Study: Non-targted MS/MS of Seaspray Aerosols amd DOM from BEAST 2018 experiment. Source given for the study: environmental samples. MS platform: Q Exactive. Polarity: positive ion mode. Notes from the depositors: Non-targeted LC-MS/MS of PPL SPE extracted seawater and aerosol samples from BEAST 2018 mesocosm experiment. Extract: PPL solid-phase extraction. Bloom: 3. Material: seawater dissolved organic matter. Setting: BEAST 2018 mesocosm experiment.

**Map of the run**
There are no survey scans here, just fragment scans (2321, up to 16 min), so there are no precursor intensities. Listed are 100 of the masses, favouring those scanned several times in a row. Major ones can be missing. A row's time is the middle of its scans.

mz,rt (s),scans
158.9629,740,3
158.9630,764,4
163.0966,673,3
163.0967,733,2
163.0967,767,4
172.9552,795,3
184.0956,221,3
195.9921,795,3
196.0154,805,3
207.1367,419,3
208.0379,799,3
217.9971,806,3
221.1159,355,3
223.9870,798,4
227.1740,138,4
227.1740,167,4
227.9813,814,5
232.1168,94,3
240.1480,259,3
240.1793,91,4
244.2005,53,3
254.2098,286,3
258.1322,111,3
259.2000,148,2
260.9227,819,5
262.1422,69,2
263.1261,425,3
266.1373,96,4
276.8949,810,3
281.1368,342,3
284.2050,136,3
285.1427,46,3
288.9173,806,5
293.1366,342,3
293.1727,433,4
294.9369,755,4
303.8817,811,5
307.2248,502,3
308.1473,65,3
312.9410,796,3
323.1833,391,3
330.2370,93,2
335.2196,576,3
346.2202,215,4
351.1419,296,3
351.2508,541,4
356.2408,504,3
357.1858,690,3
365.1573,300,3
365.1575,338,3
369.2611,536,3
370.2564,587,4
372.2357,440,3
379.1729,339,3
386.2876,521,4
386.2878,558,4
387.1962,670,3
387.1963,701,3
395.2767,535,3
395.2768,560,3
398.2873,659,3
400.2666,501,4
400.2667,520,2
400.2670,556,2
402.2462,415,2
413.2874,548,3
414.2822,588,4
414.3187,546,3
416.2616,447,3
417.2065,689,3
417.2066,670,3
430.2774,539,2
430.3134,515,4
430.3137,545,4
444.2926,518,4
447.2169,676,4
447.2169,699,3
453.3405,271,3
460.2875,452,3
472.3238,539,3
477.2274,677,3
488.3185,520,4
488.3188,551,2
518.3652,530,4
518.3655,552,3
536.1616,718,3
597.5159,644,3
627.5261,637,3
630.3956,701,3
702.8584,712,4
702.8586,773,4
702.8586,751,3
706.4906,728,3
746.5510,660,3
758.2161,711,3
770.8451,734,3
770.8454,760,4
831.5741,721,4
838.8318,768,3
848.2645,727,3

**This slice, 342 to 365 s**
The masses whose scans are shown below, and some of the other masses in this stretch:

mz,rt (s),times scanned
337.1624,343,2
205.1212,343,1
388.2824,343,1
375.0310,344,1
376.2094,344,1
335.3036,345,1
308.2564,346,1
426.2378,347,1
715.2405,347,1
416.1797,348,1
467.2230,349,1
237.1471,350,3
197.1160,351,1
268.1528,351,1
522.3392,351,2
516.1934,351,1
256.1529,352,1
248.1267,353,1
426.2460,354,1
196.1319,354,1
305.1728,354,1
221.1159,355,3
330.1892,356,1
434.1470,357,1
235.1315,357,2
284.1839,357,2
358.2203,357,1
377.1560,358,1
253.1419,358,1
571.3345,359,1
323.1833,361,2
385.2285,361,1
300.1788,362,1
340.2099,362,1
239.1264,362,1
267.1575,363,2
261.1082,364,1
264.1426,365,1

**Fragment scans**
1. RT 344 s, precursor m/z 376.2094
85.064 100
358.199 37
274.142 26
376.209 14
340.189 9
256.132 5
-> Composition C21H30NO5+; not identified further.
Fragment ions:
  m/z 85.064 C5H9O+
  m/z 256.132 C16H18NO2+ loss of C5H12O3
  m/z 274.142 C16H20NO3+ loss of C5H10O2
  m/z 340.189 C21H26NO3+ loss of 2 H2O
  m/z 358.199 C21H28NO4+ loss of H2O
  m/z 376.209 C21H30NO5+ precursor

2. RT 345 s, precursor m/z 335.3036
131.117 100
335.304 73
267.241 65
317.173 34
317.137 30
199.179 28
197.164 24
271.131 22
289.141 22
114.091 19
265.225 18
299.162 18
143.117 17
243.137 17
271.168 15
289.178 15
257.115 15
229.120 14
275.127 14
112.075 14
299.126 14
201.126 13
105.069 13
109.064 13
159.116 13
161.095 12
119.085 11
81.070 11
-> C21H39N2O+; most likely C21H38N2O as [M+H]+. No structure assigned. A better scan would help confirm this.
Possible structures for C21H38N2O [M+H]+ (probability):
  0.13 CC(=O)NCCCCN(CC=C(C)C)CC=C(C)CCC=C(C)C (in silico)
  0.87 not listed
Fragment ions:
  m/z 81.070 C6H9+
  m/z 105.069 C8H9+
  m/z 109.064 C7H9O+
  m/z 112.075 C6H10NO+
  m/z 114.091 C6H12NO+
  m/z 119.085 C9H11+
  m/z 131.117 C6H15N2O+
  m/z 143.117 C7H15N2O+ loss of C14H24
  m/z 159.116 C12H15+
  m/z 161.095 C11H13O+
  m/z 197.164 C11H21N2O+ loss of C10H18
  m/z 199.179 C11H23N2O+ loss of C10H16
  m/z 265.225 C16H29N2O+ loss of C5H10
  m/z 267.241 C16H31N2O+ loss of C5H8
  m/z 335.304 C21H39N2O+ precursor

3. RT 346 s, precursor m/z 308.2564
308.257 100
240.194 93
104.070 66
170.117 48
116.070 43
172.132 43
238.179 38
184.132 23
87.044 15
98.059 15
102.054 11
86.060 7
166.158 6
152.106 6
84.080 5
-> Composition C19H34NO2+; not identified further.
Fragment ions:
  m/z 84.080 C5H10N+
  m/z 86.060 C4H8NO+
  m/z 87.044 C4H7O2+
  m/z 98.059 C5H8NO+
  m/z 102.054 C4H8NO2+
  m/z 104.070 C4H10NO2+
  m/z 116.070 C5H10NO2+ loss of C14H24
  m/z 152.106 C9H14NO+ loss of C10H20O
  m/z 166.158 C11H20N+ loss of C8H14O2
  m/z 170.117 C9H16NO2+ loss of C10H18
  m/z 172.132 C9H18NO2+ loss of C10H16
  m/z 184.132 C10H18NO2+ loss of C9H16
  m/z 238.179 C14H24NO2+ loss of C5H10
  m/z 240.194 C14H26NO2+ loss of C5H8
  m/z 308.257 C19H34NO2+ precursor

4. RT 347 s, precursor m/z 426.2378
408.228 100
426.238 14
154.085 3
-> Composition C24H37KNO3+; not identified further. This ion alone may not settle the call.
Fragment ions:
  m/z 408.228 C24H35KNO2+ loss of H2O
  m/z 426.238 C24H37KNO3+ precursor

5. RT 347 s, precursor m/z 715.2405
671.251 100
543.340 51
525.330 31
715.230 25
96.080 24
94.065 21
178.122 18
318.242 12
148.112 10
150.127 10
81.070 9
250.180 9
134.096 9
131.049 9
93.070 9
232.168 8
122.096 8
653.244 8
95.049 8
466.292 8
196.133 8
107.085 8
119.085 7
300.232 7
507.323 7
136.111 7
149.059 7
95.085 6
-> Precursor loses CO2 to 671.251. Fragments with one fitting formula: 150.127 C10H16N+, 136.111 C9H14N+, 122.096 C8H12N+, 119.085 C9H11+, 107.085 C8H11+, 96.080 C6H10N+, 95.085 C7H11+, 95.049 C6H7O+, 94.065 C6H8N+, 93.070 C7H9+, 81.070 C6H9+.

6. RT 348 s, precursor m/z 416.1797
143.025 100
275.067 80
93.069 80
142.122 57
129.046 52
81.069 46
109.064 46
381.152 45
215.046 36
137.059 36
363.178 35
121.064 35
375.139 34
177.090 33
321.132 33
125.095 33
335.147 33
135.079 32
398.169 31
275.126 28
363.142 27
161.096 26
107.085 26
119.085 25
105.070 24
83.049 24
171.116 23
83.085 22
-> Precursor loses H2O to 398.169. Fragments with one fitting formula: 142.122 C8H16NO+, 137.059 C8H9O2+, 135.079 C9H11O+, 125.095 C8H13O+, 121.064 C8H9O+, 119.085 C9H11+, 109.064 C7H9O+, 107.085 C8H11+, 105.070 C8H9+, 93.069 C7H9+, 83.085 C6H11+, 83.049 C5H7O+, 81.069 C6H9+. Ranked ion formulas (unconfirmed): C19H31NO7P+, score 0.41.

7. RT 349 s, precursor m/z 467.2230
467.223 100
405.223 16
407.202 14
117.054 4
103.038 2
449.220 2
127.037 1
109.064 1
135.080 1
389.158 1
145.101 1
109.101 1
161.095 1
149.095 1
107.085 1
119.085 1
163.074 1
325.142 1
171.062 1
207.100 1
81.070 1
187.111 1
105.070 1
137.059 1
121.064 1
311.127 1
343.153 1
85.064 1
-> Precursor loses C2H4O2 to 407.202. Fragments with one fitting formula: 149.095 C10H13O+, 145.101 C11H13+, 137.059 C8H9O2+, 135.080 C9H11O+, 121.064 C8H9O+, 119.085 C9H11+, 117.054 C5H9O3+, 109.101 C8H13+, 109.064 C7H9O+, 107.085 C8H11+, 105.070 C8H9+, 103.038 C4H7O3+, 85.064 C5H9O+, 81.070 C6H9+.

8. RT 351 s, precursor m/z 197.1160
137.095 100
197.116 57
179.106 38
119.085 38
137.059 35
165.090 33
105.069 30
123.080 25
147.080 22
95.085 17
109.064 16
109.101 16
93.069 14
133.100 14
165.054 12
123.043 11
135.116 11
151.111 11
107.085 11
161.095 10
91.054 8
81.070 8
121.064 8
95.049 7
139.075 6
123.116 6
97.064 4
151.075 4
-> Composition C11H17O3+; not identified further.
Fragment ions:
  m/z 81.070 C6H9+ loss of C5H8O3
  m/z 91.054 C7H7+ loss of C4H10O3
  m/z 93.069 C7H9+ loss of C4H8O3
  m/z 95.049 C6H7O+ loss of C5H10O2
  m/z 95.085 C7H11+ loss of C4H6O3
  m/z 97.064 C6H9O+ loss of C5H8O2
  m/z 105.069 C8H9+ loss of C3H8O3
  m/z 107.085 C8H11+ loss of C3H6O3
  m/z 109.064 C7H9O+ loss of C4H8O2
  m/z 109.101 C8H13+ loss of C3H4O3
  m/z 119.085 C9H11+ loss of C2H6O3
  m/z 121.064 C8H9O+ loss of C3H8O2
  m/z 123.043 C7H7O2+ loss of C4H10O
  m/z 123.080 C8H11O+ loss of C3H6O2
  m/z 123.116 C9H15+ loss of C2H2O3
  m/z 133.100 C10H13+ loss of CH2O2 + H2O
  m/z 135.116 C10H15+ loss of CH2O3
  m/z 137.059 C8H9O2+ loss of C3H8O
  m/z 137.095 C9H13O+ loss of C2H4O2
  m/z 139.075 C8H11O2+ loss of C3H6O
  m/z 147.080 C10H11O+
  m/z 151.111 C10H15O+ loss of CH2O2
  m/z 161.095 C11H13O+ loss of 2 H2O
  m/z 165.090 C10H13O2+ loss of CH4O
  m/z 179.106 C11H15O2+ loss of H2O
  m/z 197.116 C11H17O3+ precursor

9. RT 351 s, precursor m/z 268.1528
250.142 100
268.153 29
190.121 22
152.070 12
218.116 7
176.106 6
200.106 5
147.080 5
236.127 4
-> Composition C14H22NO4+; not identified further.
Fragment ions:
  m/z 147.080 C10H11O+ loss of C4H11NO3
  m/z 152.070 C8H10NO2+ loss of C6H12O2
  m/z 176.106 C11H14NO+ loss of C3H8O3
  m/z 190.121 C12H16NO+ loss of C2H6O3
  m/z 200.106 C13H14NO+
  m/z 218.116 C13H16NO2+
  m/z 236.127 C13H18NO3+ loss of CH4O
  m/z 250.142 C14H20NO3+ loss of H2O
  m/z 268.153 C14H22NO4+ precursor

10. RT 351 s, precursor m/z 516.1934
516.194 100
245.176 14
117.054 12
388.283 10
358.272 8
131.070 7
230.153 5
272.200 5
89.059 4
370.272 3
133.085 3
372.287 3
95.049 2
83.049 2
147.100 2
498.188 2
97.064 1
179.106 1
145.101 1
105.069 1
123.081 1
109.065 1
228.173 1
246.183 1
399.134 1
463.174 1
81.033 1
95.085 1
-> Fragments with one fitting formula: 147.100 C7H15O3+, 145.101 C11H13+, 133.085 C6H13O3+, 131.070 C6H11O3+, 117.054 C5H9O3+, 109.065 C7H9O+, 105.069 C8H9+, 97.064 C6H9O+, 95.085 C7H11+, 95.049 C6H7O+, 89.059 C4H9O2+, 83.049 C5H7O+, 81.033 C5H5O+. Often a marker: 133.085 (polyethylene glycol unit), 89.059 (polyethylene glycol unit); isomers are possible.

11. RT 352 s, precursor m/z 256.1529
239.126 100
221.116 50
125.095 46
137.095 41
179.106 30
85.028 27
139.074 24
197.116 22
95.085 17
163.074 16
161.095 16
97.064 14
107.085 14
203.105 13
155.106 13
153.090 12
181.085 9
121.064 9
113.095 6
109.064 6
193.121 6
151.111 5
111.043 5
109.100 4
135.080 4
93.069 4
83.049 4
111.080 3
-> Composition C13H22NO4+; not identified further.
Fragment ions:
  m/z 85.028 C4H5O2+ loss of C9H17NO2
  m/z 95.085 C7H11+ loss of C6H11NO4
  m/z 97.064 C6H9O+ loss of C7H13NO3
  m/z 107.085 C8H11+ loss of C5H11NO4
  m/z 109.064 C7H9O+ loss of C6H13NO3
  m/z 109.100 C8H13+ loss of C5H9NO4
  m/z 111.043 C6H7O2+ loss of C7H15NO2
  m/z 113.095 C7H13O+ loss of C6H9NO3
  m/z 121.064 C8H9O+ loss of C5H13NO3
  m/z 125.095 C8H13O+ loss of C5H9NO3
  m/z 135.080 C9H11O+ loss of C4H11NO3
  m/z 137.095 C9H13O+ loss of C4H9NO3
  m/z 139.074 C8H11O2+ loss of C5H11NO2
  m/z 151.111 C10H15O+ loss of C3H7NO3
  m/z 153.090 C9H13O2+ loss of C4H9NO2
  m/z 155.106 C9H15O2+ loss of C4H7NO2
  m/z 161.095 C11H13O+
  m/z 163.074 C10H11O2+
  m/z 179.106 C11H15O2+ loss of C2H7NO2
  m/z 181.085 C10H13O3+ loss of C3H9NO
  m/z 193.121 C12H17O2+ loss of CH5NO2
  m/z 197.116 C11H17O3+ loss of C2H5NO
  m/z 203.105 C13H15O2+ loss of 2 H2O + NH3
  m/z 221.116 C13H17O3+ loss of H2O + NH3
  m/z 239.126 C13H19O4+ loss of NH3

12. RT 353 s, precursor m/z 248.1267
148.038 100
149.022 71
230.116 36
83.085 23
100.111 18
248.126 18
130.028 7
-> [M+H]+ of C14H17NO3, probably 2-(cyclohexylcarbamoyl)benzoic acid, O=C(O)c1ccccc1C(=O)NC1CCCCC1. Likely class: Benzene and substituted derivatives.
Possible structures for C14H17NO3 [M+H]+ (probability):
  0.76 2-(cyclohexylcarbamoyl)benzoic acid, O=C(O)c1ccccc1C(=O)NC1CCCCC1
  0.24 not listed
Fragment ions:
  m/z 83.085 C6H11+ from *C1CCCCC1
  m/z 100.111 C6H14N+ from *NC1CCCCC1
  m/z 148.038 C8H6NO2+ loss of C6H12O
  m/z 149.022 C8H5O3+ from *C(=O)c1ccccc1C(=O)O
  m/z 230.116 C14H16NO2+ loss of H2O
  m/z 248.126 C14H18NO3+ precursor

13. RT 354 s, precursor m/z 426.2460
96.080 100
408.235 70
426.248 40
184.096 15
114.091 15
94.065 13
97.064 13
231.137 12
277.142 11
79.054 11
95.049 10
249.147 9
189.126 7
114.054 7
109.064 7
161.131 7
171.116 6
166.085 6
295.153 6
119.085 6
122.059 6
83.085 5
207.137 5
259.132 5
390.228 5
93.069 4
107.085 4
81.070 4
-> Composition C22H36NO7+; not identified further.
Fragment ions:
  m/z 79.054 C6H7+
  m/z 81.070 C6H9+
  m/z 83.085 C6H11+
  m/z 93.069 C7H9+
  m/z 94.065 C6H8N+
  m/z 95.049 C6H7O+
  m/z 96.080 C6H10N+
  m/z 97.064 C6H9O+
  m/z 107.085 C8H11+
  m/z 109.064 C7H9O+
  m/z 114.054 C5H8NO2+
  m/z 114.091 C6H12NO+
  m/z 119.085 C9H11+
  m/z 122.059 C7H8NO+
  m/z 161.131 C12H17+
  m/z 166.085 C9H12NO2+
  m/z 171.116 C13H15+
  m/z 184.096 C9H14NO3+
  m/z 189.126 C13H17O+
  m/z 207.137 C13H19O2+
  m/z 231.137 C15H19O2+ loss of C7H17NO5
  m/z 249.147 C15H21O3+ loss of C7H15NO4
  m/z 277.142 C16H21O4+ loss of C6H15NO3
  m/z 295.153 C16H23O5+ loss of C6H13NO2
  m/z 408.235 C22H34NO6+ loss of H2O
  m/z 426.248 C22H36NO7+ precursor

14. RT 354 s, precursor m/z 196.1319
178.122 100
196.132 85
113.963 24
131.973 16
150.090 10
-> Composition C11H18NO2+; not identified further.
Fragment ions:
  m/z 150.090 C9H12NO+ loss of C2H6O
  m/z 178.122 C11H16NO+ loss of H2O
  m/z 196.132 C11H18NO2+ precursor

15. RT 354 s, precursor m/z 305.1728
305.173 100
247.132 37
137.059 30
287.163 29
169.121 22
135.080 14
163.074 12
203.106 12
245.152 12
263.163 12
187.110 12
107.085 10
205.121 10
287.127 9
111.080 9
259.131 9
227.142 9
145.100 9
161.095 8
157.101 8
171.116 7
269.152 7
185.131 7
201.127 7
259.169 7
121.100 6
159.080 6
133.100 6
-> Composition C18H25O4+; not identified further.
Fragment ions:
  m/z 107.085 C8H11+ loss of C10H14O4
  m/z 111.080 C7H11O+ loss of C11H14O3
  m/z 121.100 C9H13+ loss of C9H12O4
  m/z 133.100 C10H13+ loss of C8H12O4
  m/z 135.080 C9H11O+ loss of C9H14O3
  m/z 137.059 C8H9O2+ loss of C10H16O2
  m/z 145.100 C11H13+ loss of C7H12O4
  m/z 157.101 C12H13+ loss of C6H12O4
  m/z 159.080 C11H11O+ loss of C7H14O3
  m/z 161.095 C11H13O+ loss of C7H12O3
  m/z 163.074 C10H11O2+ loss of C8H14O2
  m/z 169.121 C10H17O2+ loss of C8H8O2
  m/z 171.116 C13H15+ loss of C5H10O4
  m/z 185.131 C14H17+ loss of C4H8O4
  m/z 187.110 C13H15O+ loss of C5H10O3
  m/z 201.127 C14H17O+ loss of C4H8O3
  m/z 203.106 C13H15O2+ loss of C5H10O2
  m/z 205.121 C13H17O2+ loss of C5H8O2
  m/z 227.142 C16H19O+ loss of C2H6O3
  m/z 245.152 C16H21O2+ loss of C2H4O2
  m/z 247.132 C15H19O3+ loss of C3H6O
  m/z 259.131 C16H19O3+ loss of C2H6O
  m/z 263.163 C16H23O3+ loss of C2H2O
  m/z 269.152 C18H21O2+ loss of 2 H2O
  m/z 287.163 C18H23O3+ loss of H2O
  m/z 305.173 C18H25O4+ precursor

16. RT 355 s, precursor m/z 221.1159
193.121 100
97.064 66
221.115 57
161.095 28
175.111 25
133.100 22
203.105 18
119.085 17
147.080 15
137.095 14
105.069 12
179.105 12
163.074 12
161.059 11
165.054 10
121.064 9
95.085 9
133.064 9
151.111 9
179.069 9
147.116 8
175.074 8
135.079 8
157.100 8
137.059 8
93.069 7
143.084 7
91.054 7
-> Composition C13H17O3+; not identified further.
Fragment ions:
  m/z 91.054 C7H7+ loss of C6H10O3
  m/z 93.069 C7H9+ loss of C6H8O3
  m/z 95.085 C7H11+ loss of C6H6O3
  m/z 97.064 C6H9O+ loss of C7H8O2
  m/z 105.069 C8H9+ loss of C5H8O3
  m/z 119.085 C9H11+ loss of C4H6O3
  m/z 121.064 C8H9O+ loss of C5H8O2
  m/z 133.064 C9H9O+ loss of C4H8O2
  m/z 133.100 C10H13+ loss of C3H4O3
  m/z 135.079 C9H11O+ loss of C4H6O2
  m/z 137.059 C8H9O2+ loss of C5H8O
  m/z 137.095 C9H13O+ loss of C4H4O2
  m/z 143.084 C11H11+ loss of C2H6O3
  m/z 147.080 C10H11O+ loss of C3H6O2
  m/z 147.116 C11H15+ loss of C2H2O3
  m/z 151.111 C10H15O+ loss of C3H2O2
  m/z 157.100 C12H13+ loss of CH2O2 + H2O
  m/z 161.059 C10H9O2+ loss of C3H8O
  m/z 161.095 C11H13O+ loss of C2H4O2
  m/z 163.074 C10H11O2+ loss of C3H6O
  m/z 165.054 C9H9O3+ loss of C4H8
  m/z 175.074 C11H11O2+ loss of C2H6O
  m/z 175.111 C12H15O+ loss of CH2O2
  m/z 179.069 C10H11O3+ loss of C3H6
  m/z 179.105 C11H15O2+ loss of C2H2O
  m/z 193.121 C12H17O2+ loss of CO
  m/z 203.105 C13H15O2+ loss of H2O
  m/z 221.115 C13H17O3+ precursor

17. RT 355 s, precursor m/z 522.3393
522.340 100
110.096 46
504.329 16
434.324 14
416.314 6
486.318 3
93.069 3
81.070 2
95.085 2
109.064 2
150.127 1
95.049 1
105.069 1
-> Composition C29H48NO7+; not identified further.
Fragment ions:
  m/z 81.070 C6H9+
  m/z 93.069 C7H9+
  m/z 110.096 C7H12N+
  m/z 416.314 C26H42NO3+ loss of C3H6O4
  m/z 434.324 C26H44NO4+ loss of C3H4O3
  m/z 486.318 C29H44NO5+ loss of 2 H2O
  m/z 504.329 C29H46NO6+ loss of H2O
  m/z 522.340 C29H48NO7+ precursor

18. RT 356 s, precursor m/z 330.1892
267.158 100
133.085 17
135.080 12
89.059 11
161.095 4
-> C16H28NO6+; most likely C16H24O6 as [M+NH4]+. No structure assigned.
Fragment ions:
  m/z 89.059 C4H9O2+
  m/z 133.085 C6H13O3+ loss of C10H15NO3
  m/z 135.080 C9H11O+ loss of C7H17NO5
  m/z 161.095 C11H13O+
  m/z 267.158 C15H23O4+ loss of CH5NO2

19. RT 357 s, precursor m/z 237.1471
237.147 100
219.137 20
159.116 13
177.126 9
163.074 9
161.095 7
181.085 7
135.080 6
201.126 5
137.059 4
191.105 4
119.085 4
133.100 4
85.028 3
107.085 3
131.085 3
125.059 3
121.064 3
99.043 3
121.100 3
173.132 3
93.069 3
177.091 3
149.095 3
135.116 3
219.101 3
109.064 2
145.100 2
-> C14H21O3+; most likely C14H20O3 as [M+H]+. No structure assigned.
Fragment ions:
  m/z 85.028 C4H5O2+ loss of C10H16O
  m/z 93.069 C7H9+ loss of C7H12O3
  m/z 99.043 C5H7O2+ loss of C9H14O
  m/z 107.085 C8H11+ loss of C6H10O3
  m/z 109.064 C7H9O+ loss of C7H12O2
  m/z 119.085 C9H11+ loss of C5H10O3
  m/z 121.064 C8H9O+ loss of C6H12O2
  m/z 121.100 C9H13+ loss of C5H8O3
  m/z 125.059 C7H9O2+ loss of C7H12O
  m/z 131.085 C10H11+ loss of C4H10O3
  m/z 133.100 C10H13+ loss of C4H8O3
  m/z 135.080 C9H11O+ loss of C5H10O2
  m/z 135.116 C10H15+ loss of C4H6O3
  m/z 137.059 C8H9O2+ loss of C6H12O
  m/z 145.100 C11H13+ loss of C3H8O3
  m/z 149.095 C10H13O+ loss of C4H8O2
  m/z 159.116 C12H15+ loss of C2H6O3
  m/z 161.095 C11H13O+ loss of C3H8O2
  m/z 163.074 C10H11O2+ loss of C4H10O
  m/z 173.132 C13H17+ loss of CH2O2 + H2O
  m/z 177.091 C11H13O2+ loss of C3H8O
  m/z 177.126 C12H17O+ loss of C2H4O2
  m/z 181.085 C10H13O3+ loss of C4H8
  m/z 191.105 C12H15O2+ loss of C2H6O
  m/z 201.126 C14H17O+ loss of 2 H2O
  m/z 219.137 C14H19O2+ loss of H2O
  m/z 237.147 C14H21O3+ precursor

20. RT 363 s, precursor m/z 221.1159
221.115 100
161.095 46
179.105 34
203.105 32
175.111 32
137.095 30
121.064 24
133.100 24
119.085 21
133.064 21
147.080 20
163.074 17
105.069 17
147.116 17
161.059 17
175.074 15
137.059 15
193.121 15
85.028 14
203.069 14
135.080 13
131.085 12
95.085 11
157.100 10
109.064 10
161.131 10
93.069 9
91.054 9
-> Composition C13H17O3+; not identified further.
Fragment ions:
  m/z 85.028 C4H5O2+ loss of C9H12O
  m/z 91.054 C7H7+ loss of C6H10O3
  m/z 93.069 C7H9+ loss of C6H8O3
  m/z 95.085 C7H11+ loss of C6H6O3
  m/z 105.069 C8H9+ loss of C5H8O3
  m/z 109.064 C7H9O+ loss of C6H8O2
  m/z 119.085 C9H11+ loss of C4H6O3
  m/z 121.064 C8H9O+ loss of C5H8O2
  m/z 131.085 C10H11+ loss of C3H6O3
  m/z 133.064 C9H9O+ loss of C4H8O2
  m/z 133.100 C10H13+ loss of C3H4O3
  m/z 135.080 C9H11O+ loss of C4H6O2
  m/z 137.059 C8H9O2+ loss of C5H8O
  m/z 137.095 C9H13O+ loss of C4H4O2
  m/z 147.080 C10H11O+ loss of C3H6O2
  m/z 147.116 C11H15+ loss of C2H2O3
  m/z 157.100 C12H13+ loss of CH2O2 + H2O
  m/z 161.059 C10H9O2+ loss of C3H8O
  m/z 161.095 C11H13O+ loss of C2H4O2
  m/z 163.074 C10H11O2+ loss of C3H6O
  m/z 175.074 C11H11O2+ loss of C2H6O
  m/z 175.111 C12H15O+ loss of CH2O2
  m/z 179.105 C11H15O2+ loss of C2H2O
  m/z 193.121 C12H17O2+ loss of CO
  m/z 203.105 C13H15O2+ loss of H2O
  m/z 221.115 C13H17O3+ precursor

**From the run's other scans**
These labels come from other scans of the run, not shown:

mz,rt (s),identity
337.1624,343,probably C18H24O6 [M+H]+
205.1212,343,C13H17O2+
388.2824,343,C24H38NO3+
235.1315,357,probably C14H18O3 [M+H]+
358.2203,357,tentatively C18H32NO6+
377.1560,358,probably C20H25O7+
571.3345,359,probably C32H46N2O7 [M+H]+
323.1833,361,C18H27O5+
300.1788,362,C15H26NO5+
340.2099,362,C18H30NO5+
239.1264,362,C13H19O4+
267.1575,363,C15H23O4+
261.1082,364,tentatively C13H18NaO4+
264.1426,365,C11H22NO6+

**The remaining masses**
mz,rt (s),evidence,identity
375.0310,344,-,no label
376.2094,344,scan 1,C21H30NO5+
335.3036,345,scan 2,probably C21H38N2O [M+H]+
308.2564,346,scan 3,C19H34NO2+
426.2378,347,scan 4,probably C24H37KNO3+
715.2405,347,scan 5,no label
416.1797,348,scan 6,no label
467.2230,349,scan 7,no label
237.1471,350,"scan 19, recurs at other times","probably C14H20O3 [M+H]+ (perhaps background, or a peak's tail)"
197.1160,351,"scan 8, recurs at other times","C11H17O3+ (perhaps background, or a peak's tail)"
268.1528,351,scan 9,C14H22NO4+
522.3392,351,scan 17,C29H48NO7+
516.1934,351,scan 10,no label
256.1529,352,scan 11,C13H22NO4+
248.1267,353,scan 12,"likely 2-(cyclohexylcarbamoyl)benzoic acid, C14H17NO3 [M+H]+"
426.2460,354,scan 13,C22H36NO7+
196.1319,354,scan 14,C11H18NO2+
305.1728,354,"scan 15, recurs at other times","C18H25O4+ (perhaps background, or a peak's tail)"
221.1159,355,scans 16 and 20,C13H17O3+
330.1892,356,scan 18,probably C16H24O6 [M+NH4]+
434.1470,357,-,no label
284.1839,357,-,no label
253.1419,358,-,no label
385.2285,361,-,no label